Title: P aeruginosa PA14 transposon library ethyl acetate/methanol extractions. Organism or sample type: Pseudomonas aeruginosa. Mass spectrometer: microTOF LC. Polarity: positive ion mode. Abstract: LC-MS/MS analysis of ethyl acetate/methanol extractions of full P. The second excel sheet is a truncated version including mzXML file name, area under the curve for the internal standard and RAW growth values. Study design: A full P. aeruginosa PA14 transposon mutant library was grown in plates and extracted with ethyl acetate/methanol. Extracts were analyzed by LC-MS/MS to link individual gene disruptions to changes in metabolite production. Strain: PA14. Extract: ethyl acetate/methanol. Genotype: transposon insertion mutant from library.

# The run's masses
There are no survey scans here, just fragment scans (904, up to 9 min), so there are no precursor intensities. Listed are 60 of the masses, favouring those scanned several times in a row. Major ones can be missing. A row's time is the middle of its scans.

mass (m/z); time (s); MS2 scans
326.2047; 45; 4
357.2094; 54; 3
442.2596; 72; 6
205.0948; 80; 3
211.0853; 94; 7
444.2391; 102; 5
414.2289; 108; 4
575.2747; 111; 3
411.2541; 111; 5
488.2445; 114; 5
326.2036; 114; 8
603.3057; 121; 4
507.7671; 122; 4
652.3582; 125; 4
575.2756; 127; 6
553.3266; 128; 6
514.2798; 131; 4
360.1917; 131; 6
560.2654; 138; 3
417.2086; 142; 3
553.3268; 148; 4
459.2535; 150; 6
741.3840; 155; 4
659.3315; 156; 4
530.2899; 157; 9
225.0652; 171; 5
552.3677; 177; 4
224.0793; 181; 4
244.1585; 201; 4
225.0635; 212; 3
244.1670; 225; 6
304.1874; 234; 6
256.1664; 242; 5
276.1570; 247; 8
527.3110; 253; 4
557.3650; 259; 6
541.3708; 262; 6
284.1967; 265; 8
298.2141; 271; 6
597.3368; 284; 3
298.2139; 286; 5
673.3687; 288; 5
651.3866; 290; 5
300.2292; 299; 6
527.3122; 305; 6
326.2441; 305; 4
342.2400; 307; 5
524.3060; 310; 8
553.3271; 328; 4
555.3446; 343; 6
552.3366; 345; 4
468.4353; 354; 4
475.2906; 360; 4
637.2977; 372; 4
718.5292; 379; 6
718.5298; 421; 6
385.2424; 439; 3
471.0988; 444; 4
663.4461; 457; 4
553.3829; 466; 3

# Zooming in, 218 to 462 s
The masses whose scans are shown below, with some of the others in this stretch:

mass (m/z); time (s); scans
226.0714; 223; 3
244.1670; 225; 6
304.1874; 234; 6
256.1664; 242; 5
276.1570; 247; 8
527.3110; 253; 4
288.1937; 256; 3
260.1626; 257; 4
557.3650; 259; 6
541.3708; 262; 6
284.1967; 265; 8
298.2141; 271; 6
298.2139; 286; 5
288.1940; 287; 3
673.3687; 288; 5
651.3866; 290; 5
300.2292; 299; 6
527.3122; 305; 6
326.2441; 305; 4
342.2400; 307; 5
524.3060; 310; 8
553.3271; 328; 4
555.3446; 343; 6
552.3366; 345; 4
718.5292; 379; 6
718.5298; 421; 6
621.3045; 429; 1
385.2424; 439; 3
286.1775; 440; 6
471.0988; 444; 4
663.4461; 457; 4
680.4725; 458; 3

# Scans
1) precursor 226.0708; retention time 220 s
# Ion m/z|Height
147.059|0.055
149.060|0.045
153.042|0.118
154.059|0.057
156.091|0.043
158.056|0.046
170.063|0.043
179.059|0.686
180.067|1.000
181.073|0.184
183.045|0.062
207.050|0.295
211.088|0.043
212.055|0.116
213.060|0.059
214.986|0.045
Tentative composition C10H12NO5+. Confidence 0.50.
Annotated peaks:
149.060: C9H9O2+
180.067: C9H10NO3+
212.055: C9H10NO5+

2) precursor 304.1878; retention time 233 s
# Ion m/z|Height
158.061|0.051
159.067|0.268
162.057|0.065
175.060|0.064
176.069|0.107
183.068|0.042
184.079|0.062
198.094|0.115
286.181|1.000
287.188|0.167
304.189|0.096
The ion is C18H26NO3+. Confidence 0.97. Class: Quinolines and derivatives.
Annotated peaks:
158.061: C10H8NO+
162.057: C9H8NO2+
176.069: C10H10NO2+
286.181: C18H24NO2+
304.189: C18H26NO3+ (precursor)

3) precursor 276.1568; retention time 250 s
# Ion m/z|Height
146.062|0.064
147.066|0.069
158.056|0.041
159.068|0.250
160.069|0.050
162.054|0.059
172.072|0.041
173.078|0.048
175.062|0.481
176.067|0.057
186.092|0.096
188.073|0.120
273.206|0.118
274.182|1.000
The ion is C16H22NO3+. Some main peaks are unassigned, so the spectrum may be mixed.

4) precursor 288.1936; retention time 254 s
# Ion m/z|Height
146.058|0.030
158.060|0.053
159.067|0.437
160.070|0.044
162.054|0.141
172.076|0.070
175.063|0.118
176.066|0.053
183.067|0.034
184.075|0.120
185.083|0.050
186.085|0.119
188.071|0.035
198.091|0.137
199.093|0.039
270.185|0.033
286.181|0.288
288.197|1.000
The ion is C18H26NO2+. Confidence 1.00. Class: Quinolines and derivatives.
Annotated peaks:
146.058: C9H8NO+
158.060: C10H8NO+
162.054: C9H8NO2+
172.076: C11H10NO+
188.071: C11H10NO2+
270.185: C18H24NO+
288.197: C18H26NO2+ (precursor)

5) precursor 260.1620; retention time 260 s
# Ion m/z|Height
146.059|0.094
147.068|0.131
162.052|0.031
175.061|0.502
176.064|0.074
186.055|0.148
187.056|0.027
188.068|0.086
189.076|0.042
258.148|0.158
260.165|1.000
Likely formula C16H21NO2 ([M+H]+, ion C16H22NO2+). Confidence 0.79.
Ranked candidates for C16H21NO2 [M+H]+:
2-heptyl-3-hydroxy-4(1H)-Quinolone, CCCCCCCc1nc2ccccc2c(O)c1O 0.18
not listed 0.82
Annotated peaks:
146.059: C9H8NO+
260.165: C16H22NO2+ (precursor)

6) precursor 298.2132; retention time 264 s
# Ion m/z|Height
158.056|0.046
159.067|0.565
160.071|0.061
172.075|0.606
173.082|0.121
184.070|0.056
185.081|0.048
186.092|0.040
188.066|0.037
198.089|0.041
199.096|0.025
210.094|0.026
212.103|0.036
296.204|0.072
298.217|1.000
Tentatively CCCCCCCCC=CCc1cc(=O)c2ccccc2[nH]1 or a related isomer (C20H27NO, [M+H]+). Confidence 0.51.
Annotated peaks:
172.075: C11H10NO+
186.092: C12H12NO+
198.089: C13H12NO+
298.217: C20H28NO+ (precursor)

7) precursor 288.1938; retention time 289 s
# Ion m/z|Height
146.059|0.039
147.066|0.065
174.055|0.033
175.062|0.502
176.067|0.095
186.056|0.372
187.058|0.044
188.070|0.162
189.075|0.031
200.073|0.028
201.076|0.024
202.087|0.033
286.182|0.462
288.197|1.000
The ion is C18H26NO2+.

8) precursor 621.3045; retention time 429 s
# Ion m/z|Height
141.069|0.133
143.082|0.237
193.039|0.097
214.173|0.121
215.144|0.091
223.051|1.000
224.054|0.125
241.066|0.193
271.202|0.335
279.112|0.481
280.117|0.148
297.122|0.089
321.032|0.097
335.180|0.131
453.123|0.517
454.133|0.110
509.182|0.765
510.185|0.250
Likely formula C33H50O7P2 ([M+H]+, ion C33H51O7P2+). Confidence 0.92.
Ranked candidates for C33H50O7P2 [M+H]+:
CC(C)(C)c1ccc(OP2OCC3(CO2)COP(=O)(Oc2ccc(C(C)(C)C)cc2C(C)(C)C)OC3)c(C(C)(C)C)c1 0.13
not listed 0.87
Annotated peaks:
215.144: C15H19O+
297.122: C15H22O4P+
453.123: C21H27O7P2+
509.182: C25H35O7P2+

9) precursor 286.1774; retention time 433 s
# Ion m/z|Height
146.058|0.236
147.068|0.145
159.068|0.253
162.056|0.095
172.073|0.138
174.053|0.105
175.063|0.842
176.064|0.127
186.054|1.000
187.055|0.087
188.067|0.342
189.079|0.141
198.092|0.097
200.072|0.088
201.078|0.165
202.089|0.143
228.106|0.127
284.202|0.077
Likely formula C18H23NO2 ([M+H]+, ion C18H24NO2+). Confidence 0.92.
Ranked candidates for C18H23NO2 [M+H]+:
1-hydroxy-2-(non-1-en-1-yl)quinolin-4-one, CCCCCCCC=Cc1cc(=O)c2ccccc2n1O 0.31
CCCCCCCC=Cc1[nH]c2ccccc2c(=O)c1O (in silico) 0.12
not listed 0.57
Annotated peaks:
146.058: C9H8NO+
162.056: C9H8NO2+
174.053: C10H8NO2+
186.054: C11H8NO2+
198.092: C13H12NO+
200.072: C12H10NO2+

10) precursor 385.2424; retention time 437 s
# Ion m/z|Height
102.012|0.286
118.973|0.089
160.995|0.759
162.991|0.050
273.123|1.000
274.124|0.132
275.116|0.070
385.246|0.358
Likely formula C19H36N4S2 ([M+H]+, ion C19H37N4S2+). Confidence 0.98.
Ranked candidates for C19H36N4S2 [M+H]+:
4,6-bis(octylsulfanyl)-1,3,5-triazin-2-amine, CCCCCCCCSc1nc(N)nc(SCCCCCCCC)n1 0.37
6-(dioctylamino)-1H-1,3,5-triazine-2,4-dithione, CCCCCCCCN(CCCCCCCC)c1nc(=S)[nH]c(=S)[nH]1 0.11
6-[bis(2-ethylhexyl)amino]-1H-1,3,5-triazine-2,4-dithione, CCCCC(CC)CN(CC(CC)CCCC)c1nc(=S)[nH]c(=S)[nH]1 0.08
CCCCC(CC)CSc1nc(N)nc(SCC(CC)CCCC)n1 (in silico) 0.06
not listed 0.38
Annotated peaks:
118.973: C2H3N2S2+
273.123: C11H21N4S2+
385.246: C19H37N4S2+ (precursor)

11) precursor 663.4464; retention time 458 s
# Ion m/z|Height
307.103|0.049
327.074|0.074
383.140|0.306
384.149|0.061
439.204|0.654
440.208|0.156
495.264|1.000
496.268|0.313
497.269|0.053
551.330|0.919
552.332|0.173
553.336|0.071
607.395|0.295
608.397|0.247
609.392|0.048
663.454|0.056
Likely Tris(2,4-di-tert-butylphenyl)phosphate, CC(C)(C)c1ccc(OP(=O)(Oc2ccc(C(C)(C)C)cc2C(C)(C)C)Oc2ccc(C(C)(C)C)cc2C(C)(C)C)c(C(C)(C)C)c1 (C42H63O4P, [M+H]+). Confidence 0.84. Class: Organic phosphoric acids and derivatives.
Ranked candidates for C42H63O4P [M+H]+:
Tris(2,4-di-tert-butylphenyl)phosphate, CC(C)(C)c1ccc(OP(=O)(Oc2ccc(C(C)(C)C)cc2C(C)(C)C)Oc2ccc(C(C)(C)C)cc2C(C)(C)C)c(C(C)(C)C)c1 0.84
not listed 0.16
Annotated peaks:
383.140: C22H24O4P+
439.204: C26H32O4P+
495.264: C30H40O4P+
551.330: C34H48O4P+
607.395: C38H56O4P+

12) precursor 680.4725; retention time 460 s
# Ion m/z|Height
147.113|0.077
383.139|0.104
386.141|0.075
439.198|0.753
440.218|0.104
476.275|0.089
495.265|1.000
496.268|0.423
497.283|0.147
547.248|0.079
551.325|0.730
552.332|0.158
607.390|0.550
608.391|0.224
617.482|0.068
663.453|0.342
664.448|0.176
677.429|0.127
Comes out with scan 11, and the two masses fit one molecule, C42H63O4P, as [M+H]+ there and [M+NH4]+ here. That would make the ion C42H67NO4P+.
Annotated peaks:
383.139: C22H24O4P+
439.198: C26H32O4P+
495.265: C30H40O4P+
497.283: C30H42O4P+
551.325: C34H48O4P+
607.390: C38H56O4P+
663.453: C42H64O4P+
664.448: C41H63NO4P+

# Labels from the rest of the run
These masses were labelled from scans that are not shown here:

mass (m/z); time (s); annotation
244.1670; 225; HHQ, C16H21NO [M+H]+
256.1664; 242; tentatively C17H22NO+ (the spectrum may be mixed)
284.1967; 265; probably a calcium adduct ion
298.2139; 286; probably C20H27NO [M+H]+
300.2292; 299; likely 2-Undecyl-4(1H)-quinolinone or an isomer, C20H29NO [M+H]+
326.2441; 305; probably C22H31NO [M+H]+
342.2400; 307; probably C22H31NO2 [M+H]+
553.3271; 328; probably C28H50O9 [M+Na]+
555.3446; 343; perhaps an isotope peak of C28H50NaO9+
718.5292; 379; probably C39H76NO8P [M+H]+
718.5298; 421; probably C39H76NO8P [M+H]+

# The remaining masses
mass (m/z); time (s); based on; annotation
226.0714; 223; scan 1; tentatively C10H12NO5+
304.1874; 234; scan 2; C18H26NO3+
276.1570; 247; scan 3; probably C16H22NO3+ (the spectrum may be mixed)
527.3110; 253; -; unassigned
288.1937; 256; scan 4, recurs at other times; C18H26NO2+ (perhaps background, or a peak's tail)
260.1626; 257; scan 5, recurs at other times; probably C16H21NO2 [M+H]+ (perhaps background, or a peak's tail)
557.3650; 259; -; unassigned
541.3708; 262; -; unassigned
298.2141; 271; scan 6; tentatively CCCCCCCCC=CCc1cc(=O)c2ccccc2[nH]1 or an isomer, C20H27NO [M+H]+
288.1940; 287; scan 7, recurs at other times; probably C18H26NO2+ (perhaps background, or a peak's tail)
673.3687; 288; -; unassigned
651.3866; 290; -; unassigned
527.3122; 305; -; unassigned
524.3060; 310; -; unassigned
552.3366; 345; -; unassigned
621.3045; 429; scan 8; probably C33H50O7P2 [M+H]+
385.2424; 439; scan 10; probably C19H36N4S2 [M+H]+
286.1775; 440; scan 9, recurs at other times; probably C18H23NO2 [M+H]+ (perhaps background, or a peak's tail)
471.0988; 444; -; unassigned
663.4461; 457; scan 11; likely Tris(2,4-di-tert-butylphenyl)phosphate, C42H63O4P [M+H]+, usually a lab contaminant
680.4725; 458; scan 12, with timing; probably [M+NH4]+ of the molecule that gives 663.4461 (likely Tris(2,4-di-tert-butylphenyl)phosphate), usually a lab contaminant

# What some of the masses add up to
- At 457 s, 2 masses probably come from one molecule, likely Tris(2,4-di-tert-butylphenyl)phosphate (C42H63O4P), usually a lab contaminant: 663.4461 [M+H]+ and 680.4725 [M+NH4]+.